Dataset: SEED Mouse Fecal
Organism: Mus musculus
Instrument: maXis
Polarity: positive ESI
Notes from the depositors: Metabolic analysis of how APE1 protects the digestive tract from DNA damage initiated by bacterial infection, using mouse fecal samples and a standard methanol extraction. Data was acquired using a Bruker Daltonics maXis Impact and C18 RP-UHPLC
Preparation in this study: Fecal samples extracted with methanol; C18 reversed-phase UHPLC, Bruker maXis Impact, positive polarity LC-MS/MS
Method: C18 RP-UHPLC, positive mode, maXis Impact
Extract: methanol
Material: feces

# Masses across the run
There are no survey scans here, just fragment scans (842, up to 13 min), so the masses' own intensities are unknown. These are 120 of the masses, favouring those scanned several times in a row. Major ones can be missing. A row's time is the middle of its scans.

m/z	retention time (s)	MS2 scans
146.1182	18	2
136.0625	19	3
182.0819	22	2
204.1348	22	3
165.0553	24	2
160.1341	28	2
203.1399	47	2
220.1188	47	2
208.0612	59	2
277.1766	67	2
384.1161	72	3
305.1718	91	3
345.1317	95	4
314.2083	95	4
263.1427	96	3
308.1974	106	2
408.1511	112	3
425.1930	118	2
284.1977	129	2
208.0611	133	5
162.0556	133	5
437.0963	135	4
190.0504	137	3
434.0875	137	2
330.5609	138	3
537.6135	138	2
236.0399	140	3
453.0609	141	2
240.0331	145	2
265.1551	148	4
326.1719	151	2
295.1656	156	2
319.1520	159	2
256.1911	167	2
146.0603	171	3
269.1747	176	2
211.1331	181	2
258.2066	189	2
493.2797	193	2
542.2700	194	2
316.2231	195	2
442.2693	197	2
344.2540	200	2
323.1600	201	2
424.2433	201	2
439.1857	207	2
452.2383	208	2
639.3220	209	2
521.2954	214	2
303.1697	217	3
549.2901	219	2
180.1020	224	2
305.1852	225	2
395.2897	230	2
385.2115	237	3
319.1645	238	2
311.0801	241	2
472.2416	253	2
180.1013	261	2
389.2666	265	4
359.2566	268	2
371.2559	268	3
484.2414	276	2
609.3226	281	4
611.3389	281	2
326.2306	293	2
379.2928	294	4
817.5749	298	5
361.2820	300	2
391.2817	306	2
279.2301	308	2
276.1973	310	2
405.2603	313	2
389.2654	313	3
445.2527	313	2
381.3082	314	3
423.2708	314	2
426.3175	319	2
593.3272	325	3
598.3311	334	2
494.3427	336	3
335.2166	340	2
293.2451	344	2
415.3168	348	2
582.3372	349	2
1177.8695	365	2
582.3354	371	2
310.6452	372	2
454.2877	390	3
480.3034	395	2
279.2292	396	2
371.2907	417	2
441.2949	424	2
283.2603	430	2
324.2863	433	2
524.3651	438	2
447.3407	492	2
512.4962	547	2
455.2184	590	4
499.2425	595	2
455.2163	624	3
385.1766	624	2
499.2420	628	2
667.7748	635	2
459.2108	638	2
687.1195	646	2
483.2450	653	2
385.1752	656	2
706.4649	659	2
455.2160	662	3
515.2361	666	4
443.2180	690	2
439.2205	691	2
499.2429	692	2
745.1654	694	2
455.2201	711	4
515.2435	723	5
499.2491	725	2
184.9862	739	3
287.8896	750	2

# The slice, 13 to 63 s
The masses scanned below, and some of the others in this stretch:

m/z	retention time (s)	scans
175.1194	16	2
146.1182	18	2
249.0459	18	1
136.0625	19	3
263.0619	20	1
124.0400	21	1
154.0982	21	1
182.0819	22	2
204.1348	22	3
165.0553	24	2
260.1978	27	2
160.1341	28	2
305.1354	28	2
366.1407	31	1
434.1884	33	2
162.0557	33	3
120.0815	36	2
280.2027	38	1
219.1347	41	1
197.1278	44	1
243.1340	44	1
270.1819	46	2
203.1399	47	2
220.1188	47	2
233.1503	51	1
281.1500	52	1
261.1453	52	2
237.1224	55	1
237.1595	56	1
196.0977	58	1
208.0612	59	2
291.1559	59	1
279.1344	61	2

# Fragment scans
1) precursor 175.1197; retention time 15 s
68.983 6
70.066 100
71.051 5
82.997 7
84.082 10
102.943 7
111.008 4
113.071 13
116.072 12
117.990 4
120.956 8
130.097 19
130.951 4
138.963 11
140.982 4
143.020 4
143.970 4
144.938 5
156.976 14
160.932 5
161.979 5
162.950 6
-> [M+H]+ of C6H14N4O2; best candidate, uncertain: Arginine, NC(N)=NCCCC(N)C(=O)O.
Annotated peaks: 130.097 C5H12N3O+ | 116.072 C5H10NO2+ | 113.071 C5H9N2O+ | 70.066 C4H8N+
Chance of each structure for C6H14N4O2 [M+H]+: 0.58 Arginine, NC(N)=NCCCC(N)C(=O)O | 0.42 not listed

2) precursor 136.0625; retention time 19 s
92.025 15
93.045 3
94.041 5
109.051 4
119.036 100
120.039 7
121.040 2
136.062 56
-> [M+H]+, C5H5N5, n1cnc2[nH]cnc2c1N, Adenine [level 2].
Annotated peaks: 136.062 C5H6N5+ (precursor) | 119.036 C5H3N4+ | 109.051 C4H5N4+ | 94.041 C4H4N3+ | 92.025 C4H2N3+

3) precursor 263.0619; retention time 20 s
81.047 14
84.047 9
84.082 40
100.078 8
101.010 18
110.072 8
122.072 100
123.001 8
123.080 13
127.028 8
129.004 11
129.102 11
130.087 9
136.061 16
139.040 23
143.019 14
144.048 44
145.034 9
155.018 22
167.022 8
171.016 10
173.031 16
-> Mass differences fit C6H10O5 to 101.010. No confident formula. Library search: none.

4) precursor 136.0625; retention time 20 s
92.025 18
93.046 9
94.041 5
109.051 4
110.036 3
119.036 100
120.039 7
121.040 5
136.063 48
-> Neutral formula C5H5N5 ([M+H]+); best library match Adenine, SMILES n1cnc2[nH]cnc2c1N.
Annotated peaks: 136.063 C5H6N5+ (precursor) | 119.036 C5H3N4+ | 109.051 C4H5N4+ | 94.041 C4H4N3+ | 92.025 C4H2N3+

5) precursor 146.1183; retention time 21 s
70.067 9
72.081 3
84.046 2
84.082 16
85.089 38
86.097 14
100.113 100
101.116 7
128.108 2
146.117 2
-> Ion formula C7H16NO2+; adduct and structure open. Class: Carboxylic acids and derivatives.
Annotated peaks: 146.117 C7H16NO2+ (precursor) | 100.113 C6H14N+ | 86.097 C5H12N+ | 84.082 C5H10N+

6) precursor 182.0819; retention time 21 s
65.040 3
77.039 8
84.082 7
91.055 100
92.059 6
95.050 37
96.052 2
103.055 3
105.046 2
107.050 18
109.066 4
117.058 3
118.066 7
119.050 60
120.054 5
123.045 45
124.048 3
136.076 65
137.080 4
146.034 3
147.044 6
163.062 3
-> [M+H]+ of Tyrosine (C9H11NO3); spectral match. NC(Cc1ccc(O)cc1)C(=O)O.
Annotated peaks: 147.044 C9H7O2+ | 136.076 C8H10NO+ tyrosine immonium | 123.045 C7H7O2+ | 119.050 C8H7O+ | 118.066 C8H8N+ | 109.066 C7H9O+ | 107.050 C7H7O+ hydroxybenzyl | 103.055 C8H7+ | 95.050 C6H7O+ | 91.055 C7H7+ benzyl/tropylium | 77.039 C6H5+ phenyl | 65.040 C5H5+

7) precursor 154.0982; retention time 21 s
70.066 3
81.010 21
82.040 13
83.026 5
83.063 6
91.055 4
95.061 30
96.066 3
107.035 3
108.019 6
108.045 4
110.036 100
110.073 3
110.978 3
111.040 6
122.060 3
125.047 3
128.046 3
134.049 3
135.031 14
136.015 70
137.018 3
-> C7H12N3O+; most likely C7H11N3O as [M+H]+. No structure assigned. A better scan would help confirm this.
Annotated peaks: 110.036 C4H4N3O+ | 95.061 C5H7N2+ | 82.040 C3H4N3+ | 81.010 C3HN2O+
Chance of each structure for C7H11N3O [M+H]+: 0.38 N-Acetylhistamine, CC(=O)NCCc1c[nH]cn1 | 0.62 not listed

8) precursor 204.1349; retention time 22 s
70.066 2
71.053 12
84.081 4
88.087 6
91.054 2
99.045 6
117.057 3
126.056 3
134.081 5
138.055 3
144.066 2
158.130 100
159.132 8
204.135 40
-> C8H18N3O3+; most likely C8H17N3O3 as [M+H]+. No structure assigned.
Annotated peaks: 204.135 C8H18N3O3+ (precursor) | 158.130 C7H16N3O+ | 134.081 C5H12NO3+ | 99.045 C5H7O2+ | 88.087 C3H10N3+ | 84.081 C5H10N+

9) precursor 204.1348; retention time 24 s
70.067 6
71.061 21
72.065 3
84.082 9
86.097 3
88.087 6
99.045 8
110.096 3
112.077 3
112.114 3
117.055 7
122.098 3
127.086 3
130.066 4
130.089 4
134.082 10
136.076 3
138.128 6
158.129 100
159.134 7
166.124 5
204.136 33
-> C8H18N3O3+; most likely C8H17N3O3 as [M+H]+. No structure assigned. A better scan would help confirm this.
Annotated peaks: 204.136 C8H18N3O3+ (precursor) | 158.129 C7H16N3O+ | 134.082 C5H12NO3+ | 117.055 C5H9O3+ | 99.045 C5H7O2+ | 88.087 C3H10N3+ | 84.082 C5H10N+ | 71.061 C3H7N2+ | 70.067 C4H8N+

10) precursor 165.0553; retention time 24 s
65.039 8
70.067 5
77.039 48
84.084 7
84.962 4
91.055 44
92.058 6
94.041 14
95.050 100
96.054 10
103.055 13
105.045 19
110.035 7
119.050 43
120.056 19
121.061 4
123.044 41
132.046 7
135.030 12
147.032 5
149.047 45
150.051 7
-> Ion formula C9H9O3+; adduct and structure open.
Annotated peaks: 123.044 C7H7O2+ | 119.050 C8H7O+ | 103.055 C8H7+ | 95.050 C6H7O+ | 91.055 C7H7+ | 77.039 C6H5+ | 65.039 C5H5+

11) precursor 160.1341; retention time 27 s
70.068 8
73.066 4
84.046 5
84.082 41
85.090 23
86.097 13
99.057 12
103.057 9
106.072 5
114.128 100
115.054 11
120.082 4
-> Ion formula C8H18NO2+; adduct and structure open.
Annotated peaks: 114.128 C7H16N+ | 86.097 C5H12N+ | 84.082 C5H10N+

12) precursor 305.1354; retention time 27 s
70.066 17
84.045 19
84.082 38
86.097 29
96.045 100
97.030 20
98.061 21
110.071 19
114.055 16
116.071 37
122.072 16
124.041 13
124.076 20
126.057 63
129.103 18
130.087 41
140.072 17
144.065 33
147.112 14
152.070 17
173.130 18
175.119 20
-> Mass differences fit C6H8O6 to 129.103. Small ions: 116.071 C5H10NO2+, 97.030 C5H5O2+, 86.097 C5H12N+, 84.082 C5H10N+, 84.045 C4H6NO+, 70.066 C4H8N+. No confident formula. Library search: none.

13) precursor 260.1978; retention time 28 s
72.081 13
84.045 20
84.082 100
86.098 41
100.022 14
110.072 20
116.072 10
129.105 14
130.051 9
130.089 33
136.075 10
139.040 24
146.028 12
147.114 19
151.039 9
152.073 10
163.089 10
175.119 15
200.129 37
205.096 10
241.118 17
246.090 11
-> C12H26N3O3+; most likely C12H25N3O3 as [M+H]+. No structure assigned. A better scan would help confirm this.
Annotated peaks: 200.129 C10H18NO3+ | 147.114 C6H15N2O2+ | 139.040 C7H7O3+ | 136.075 C8H10NO+ | 130.051 C5H8NO3+ | 116.072 C5H10NO2+ | 86.098 C5H12N+ | 84.082 C5H10N+ | 84.045 C4H6NO+ | 72.081 C4H10N+
Chance of each structure for C12H25N3O3 [M+H]+: 0.06 Lysyl-Isoleucine, CCC(C)C(NC(=O)C(N)CCCCN)C(=O)O | 0.04 leucyllysine, CC(C)CC(N)C(=O)NC(CCCCN)C(=O)O | 0.03 isoleucyl-lysine, CCC(C)C(N)C(=O)NC(CCCCN)C(=O)O | 0.87 not listed

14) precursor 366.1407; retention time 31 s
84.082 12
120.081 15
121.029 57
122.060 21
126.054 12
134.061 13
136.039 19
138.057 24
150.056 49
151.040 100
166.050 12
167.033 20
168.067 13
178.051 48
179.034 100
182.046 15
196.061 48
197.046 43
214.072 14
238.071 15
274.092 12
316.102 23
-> [M+H]+ of C14H23NO10; a weak lead is N-acetyl-9-O-acetyl-2-O-methyl-alpha-neuraminic acid, COC1(C(=O)O)CC(O)C(NC(C)=O)C(C(O)C(O)COC(C)=O)O1 or something close to it.
Annotated peaks: 316.102 C13H18NO8+ | 274.092 C11H16NO7+ | 238.071 C11H12NO5+ | 214.072 C9H12NO5+ | 197.046 C9H9O5+ | 196.061 C9H10NO4+ | 182.046 C8H8NO4+ | 179.034 C9H7O4+ | 178.051 C9H8NO3+ | 167.033 C8H7O4+ | 166.050 C8H8NO3+ | 151.040 C8H7O3+ | 150.056 C8H8NO2+ | 136.039 C7H6NO2+ | 134.061 C8H8NO+ | 126.054 C6H8NO2+ | 122.060 C7H8NO+ | 121.029 C7H5O2+ | 120.081 C8H10N+ | 84.082 C5H10N+
Chance of each structure for C14H23NO10 [M+H]+: 0.39 N-acetyl-9-O-acetyl-2-O-methyl-alpha-neuraminic acid, COC1(C(=O)O)CC(O)C(NC(C)=O)C(C(O)C(O)COC(C)=O)O1 | 0.06 COC(COC(C)=O)C(O)C1OC(O)(C(=O)O)CC(O)C1NC(C)=O | 0.04 COC1(C(=O)O)CC(OC(C)=O)C(NC(C)=O)C(C(O)C(O)CO)O1 | 0.03 COC(CO)C(O)C1OC(O)(C(=O)O)CC(OC(C)=O)C1NC(C)=O | 0.03 COC(C(O)C(C)=O)C(O)C1OC(O)(C(=O)O)CC(O)C1NC(C)=O | 0.45 not listed

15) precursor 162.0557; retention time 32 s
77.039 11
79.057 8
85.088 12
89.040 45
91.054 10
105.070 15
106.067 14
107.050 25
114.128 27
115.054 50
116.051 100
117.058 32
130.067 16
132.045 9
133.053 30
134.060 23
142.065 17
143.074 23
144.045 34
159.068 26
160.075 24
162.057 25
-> C9H8NO2+; most likely C9H7NO2 as [M+H]+. No structure assigned. A better scan would help confirm this.
Annotated peaks: 144.045 C9H6NO+ | 134.060 C8H8NO+ | 132.045 C8H6NO+ | 116.051 C8H6N+ | 107.050 C7H7O+ | 91.054 C7H7+ | 89.040 C7H5+ | 77.039 C6H5+
Chance of each structure for C9H7NO2 [M+H]+: 0.08 Quinoline-4,8-diol, Oc1ccnc2c(O)cccc12 | 0.05 Jineol, Oc1cnc2c(O)cccc2c1 | 0.87 not listed

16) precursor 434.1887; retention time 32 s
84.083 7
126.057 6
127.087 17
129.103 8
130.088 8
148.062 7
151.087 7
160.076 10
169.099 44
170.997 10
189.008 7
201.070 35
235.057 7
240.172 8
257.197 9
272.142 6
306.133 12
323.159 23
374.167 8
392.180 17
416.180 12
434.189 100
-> C17H32N5O4S2+; most likely C17H31N5O4S2 as [M+H]+. No structure assigned. A better scan would help confirm this.
Annotated peaks: 434.189 C17H32N5O4S2+ (precursor) | 416.180 C17H30N5O3S2+ | 392.180 C15H30N5O3S2+ | 374.167 C15H28N5O2S2+ | 323.159 C12H27N4O2S2+ | 272.142 C12H22N3O2S+ | 257.197 C12H25N4O2+ | 240.172 C12H22N3O2+ | 189.008 C4H5N4O3S+ | 170.997 C4H3N4O2S+ | 169.099 C13H13+ | 160.076 C10H10NO+ | 151.087 C8H11N2O+ | 148.062 C6H6N5+ | 130.088 C6H12NO2+ | 129.103 C6H13N2O+ | 127.087 C6H11N2O+

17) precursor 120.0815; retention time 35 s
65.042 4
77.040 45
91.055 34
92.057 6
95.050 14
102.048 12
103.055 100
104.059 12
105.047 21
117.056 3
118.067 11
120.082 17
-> Ion formula C8H10N+; adduct and structure open.
Annotated peaks: 120.082 C8H10N+ (precursor) | 103.055 C8H7+ | 91.055 C7H7+

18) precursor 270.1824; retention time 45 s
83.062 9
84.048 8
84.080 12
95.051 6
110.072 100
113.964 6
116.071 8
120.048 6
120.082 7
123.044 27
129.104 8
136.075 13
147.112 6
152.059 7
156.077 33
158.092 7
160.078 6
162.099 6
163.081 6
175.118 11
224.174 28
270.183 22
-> Small ions: 116.071 C5H10NO2+, 84.080 C5H10N+. No confident formula. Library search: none.

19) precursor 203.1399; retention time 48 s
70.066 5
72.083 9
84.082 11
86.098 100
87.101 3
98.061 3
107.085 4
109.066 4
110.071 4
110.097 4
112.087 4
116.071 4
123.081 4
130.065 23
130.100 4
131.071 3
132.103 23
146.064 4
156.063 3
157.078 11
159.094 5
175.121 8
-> Ion formula C9H19N2O3+; adduct and structure open. Class: Carboxylic acids and derivatives.
Annotated peaks: 132.103 C6H14NO2+ | 116.071 C5H10NO2+ | 110.097 C7H12N+ | 86.098 C5H12N+ | 84.082 C5H10N+ | 70.066 C4H8N+
Chance of each structure for C9H18N2O3 [M+H]+: 0.12 Ala-Ile, CCC(C)C(NC(=O)C(C)N)C(=O)O | 0.06 Ala-Leu, CC(C)CC(NC(=O)C(C)N)C(=O)O | 0.82 not listed

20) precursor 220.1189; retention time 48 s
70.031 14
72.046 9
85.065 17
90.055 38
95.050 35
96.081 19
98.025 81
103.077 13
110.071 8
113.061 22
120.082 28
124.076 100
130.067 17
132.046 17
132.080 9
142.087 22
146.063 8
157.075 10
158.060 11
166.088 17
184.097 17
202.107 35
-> [M+H]+ of C9H17NO5, probably pantothenic acid, CC(C)(CO)C(O)C(=O)NCCC(=O)O.
Annotated peaks: 202.107 C9H16NO4+ | 184.097 C9H14NO3+ | 142.087 C7H12NO2+ | 124.076 C7H10NO+ | 120.082 C8H10N+ | 113.061 C6H9O2+ | 103.077 C5H11O2+ | 98.025 C4H4NO2+ | 96.081 C6H10N+ | 95.050 C6H7O+ | 90.055 C3H8NO2+ | 85.065 C5H9O+ | 72.046 C3H6NO+
Chance of each structure for C9H17NO5 [M+H]+: 0.90 pantothenic acid, CC(C)(CO)C(O)C(=O)NCCC(=O)O | 0.10 not listed

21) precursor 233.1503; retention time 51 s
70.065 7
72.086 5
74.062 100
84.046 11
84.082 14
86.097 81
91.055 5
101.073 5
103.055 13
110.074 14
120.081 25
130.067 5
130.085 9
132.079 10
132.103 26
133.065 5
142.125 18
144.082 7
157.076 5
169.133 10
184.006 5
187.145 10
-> C10H21N2O4+; most likely C10H20N2O4 as [M+H]+. No structure assigned. A better scan would help confirm this.
Annotated peaks: 187.145 C9H19N2O2+ | 169.133 C9H17N2O+ | 144.082 C10H10N+ | 133.065 C9H9O+ | 132.103 C6H14NO2+ | 132.079 C9H10N+ | 130.085 C6H12NO2+ | 130.067 C9H8N+ | 120.081 C8H10N+ | 103.055 C8H7+ | 91.055 C7H7+ | 86.097 C5H12N+ | 84.082 C5H10N+ | 84.046 C4H6NO+ | 74.062 C3H8NO+ | 70.065 C4H8N+
Chance of each structure for C10H20N2O4 [M+H]+: 0.13 Thr-Ile, CCC(C)C(NC(=O)C(N)C(C)O)C(=O)O | 0.04 Threonylleucine, CC(C)CC(NC(=O)C(N)C(C)O)C(=O)O | 0.83 not listed

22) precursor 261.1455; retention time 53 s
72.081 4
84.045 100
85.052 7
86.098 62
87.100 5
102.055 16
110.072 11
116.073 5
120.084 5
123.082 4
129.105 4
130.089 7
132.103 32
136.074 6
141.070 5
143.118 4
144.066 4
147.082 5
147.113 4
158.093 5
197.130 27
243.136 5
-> C11H21N2O5+; most likely C11H20N2O5 as [M+H]+. No structure assigned. Class: Carboxylic acids and derivatives.
Annotated peaks: 197.130 C10H17N2O2+ | 144.066 C6H10NO3+ | 136.074 C8H10NO+ | 132.103 C6H14NO2+ | 123.082 C8H11O+ | 102.055 C4H8NO2+ | 86.098 C5H12N+ | 84.045 C4H6NO+ | 72.081 C4H10N+
Chance of each structure for C11H20N2O5 [M+H]+: 0.50 Glu-Leu, CC(C)CC(NC(=O)C(N)CCC(=O)O)C(=O)O | 0.04 glutamylisoleucine, CCC(C)C(NC(=O)C(N)CCC(=O)O)C(=O)O | 0.46 not listed

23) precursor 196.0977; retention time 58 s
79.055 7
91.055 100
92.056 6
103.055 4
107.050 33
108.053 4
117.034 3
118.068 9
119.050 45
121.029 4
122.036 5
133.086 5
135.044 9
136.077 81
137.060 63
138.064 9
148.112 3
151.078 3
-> Level 2: Tyrosine methyl ester | C10H13NO3 | [M+H]+ | COC(=O)C(N)Cc1ccc(O)cc1 Regioisomers cannot be ruled out by MS2.
Annotated peaks: 137.060 C8H9O2+ | 136.077 C8H10NO+ tyrosine immonium | 121.029 C7H5O2+ | 119.050 C8H7O+ | 107.050 C7H7O+ hydroxybenzyl | 91.055 C7H7+ benzyl/tropylium

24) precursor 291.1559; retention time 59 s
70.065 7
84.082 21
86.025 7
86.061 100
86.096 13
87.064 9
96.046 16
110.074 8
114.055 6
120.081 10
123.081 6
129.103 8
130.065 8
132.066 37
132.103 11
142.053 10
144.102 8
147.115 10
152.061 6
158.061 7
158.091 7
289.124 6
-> Small ions: 132.103 C6H14NO2+, 129.103 C6H13N2O+, 114.055 C5H8NO2+, 86.096 C5H12N+, 86.061 C4H8NO+, 86.025 C3H4NO2+, 84.082 C5H10N+, 70.065 C4H8N+. No confident formula. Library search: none.

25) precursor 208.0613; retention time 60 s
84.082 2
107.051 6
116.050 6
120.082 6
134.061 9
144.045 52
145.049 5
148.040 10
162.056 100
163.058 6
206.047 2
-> C10H10NO4+; most likely C10H9NO4 as [M+H]+. No structure assigned. Class: Indoles and derivatives.
Annotated peaks: 162.056 C9H8NO2+ | 148.040 C8H6NO2+ | 144.045 C9H6NO+ | 134.061 C8H8NO+ | 120.082 C8H10N+ | 116.050 C8H6N+ | 107.051 C7H7O+
Chance of each structure for C10H9NO4 [M+H]+: 0.14 2-(7-hydroxy-2-oxo-1,3-dihydroindol-3-yl)acetic acid, O=C(O)CC1C(=O)Nc2c(O)cccc21 | 0.05 2-(6-hydroxy-2-oxo-1,3-dihydroindol-3-yl)acetic acid, O=C(O)CC1C(=O)Nc2cc(O)ccc21 | 0.03 2-(5-hydroxy-2-oxo-1,3-dihydroindol-3-yl)acetic acid, O=C(O)CC1C(=O)Nc2ccc(O)cc21 (in silico) | 0.78 not listed

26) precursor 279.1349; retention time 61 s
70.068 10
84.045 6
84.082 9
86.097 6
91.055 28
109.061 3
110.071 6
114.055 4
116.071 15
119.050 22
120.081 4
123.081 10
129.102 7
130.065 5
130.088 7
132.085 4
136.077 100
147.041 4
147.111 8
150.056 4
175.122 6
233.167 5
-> Level 3: C14H18N2O4 | [M+H]+ | tyrosyl-proline or isomer | C(c1ccc(O)cc1)C(N)C(=O)N1CCCC1C(=O)O.
Annotated peaks: 147.041 C4H7N2O4+ | 136.077 C8H10NO+ | 120.081 C8H10N+ | 119.050 C8H7O+ | 116.071 C5H10NO2+ | 114.055 C5H8NO2+ | 91.055 C7H7+ | 86.097 C5H12N+ | 84.082 C5H10N+ | 84.045 C4H6NO+

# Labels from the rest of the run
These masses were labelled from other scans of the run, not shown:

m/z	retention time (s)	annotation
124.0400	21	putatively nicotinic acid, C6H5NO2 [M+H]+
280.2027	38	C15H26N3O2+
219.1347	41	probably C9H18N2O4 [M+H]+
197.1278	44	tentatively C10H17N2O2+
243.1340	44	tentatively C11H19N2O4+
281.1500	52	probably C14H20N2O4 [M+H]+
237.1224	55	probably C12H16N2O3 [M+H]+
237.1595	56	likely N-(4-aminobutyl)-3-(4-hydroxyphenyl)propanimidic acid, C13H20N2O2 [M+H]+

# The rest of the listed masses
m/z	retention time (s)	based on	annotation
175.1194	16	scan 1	tentatively Arginine, C6H14N4O2 [M+H]+
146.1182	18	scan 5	C7H16NO2+
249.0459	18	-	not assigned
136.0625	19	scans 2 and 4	putatively Adenine, C5H5N5 [M+H]+
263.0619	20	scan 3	not assigned
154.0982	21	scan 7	probably C7H11N3O [M+H]+
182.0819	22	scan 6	putatively Tyrosine, C9H11NO3 [M+H]+
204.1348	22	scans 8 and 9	probably C8H17N3O3 [M+H]+
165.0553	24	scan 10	C9H9O3+
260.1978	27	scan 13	probably C12H25N3O3 [M+H]+
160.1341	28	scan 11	C8H18NO2+
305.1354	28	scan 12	not assigned
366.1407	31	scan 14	tentatively N-acetyl-9-O-acetyl-2-O-methyl-alpha-neuraminic acid or an isomer, C14H23NO10 [M+H]+
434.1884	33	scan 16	probably C17H31N5O4S2 [M+H]+
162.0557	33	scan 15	probably C9H7NO2 [M+H]+
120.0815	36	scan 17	C8H10N+
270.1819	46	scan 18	not assigned
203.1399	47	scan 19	C9H19N2O3+
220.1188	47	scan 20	likely pantothenic acid, C9H17NO5 [M+H]+
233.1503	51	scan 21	probably C10H20N2O4 [M+H]+
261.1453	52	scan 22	probably C11H20N2O5 [M+H]+
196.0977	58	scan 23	putatively Tyrosine methyl ester, C10H13NO3 [M+H]+
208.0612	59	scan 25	probably C10H9NO4 [M+H]+
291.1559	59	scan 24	not assigned
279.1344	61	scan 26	tentatively tyrosyl-proline or an isomer, C14H18N2O4 [M+H]+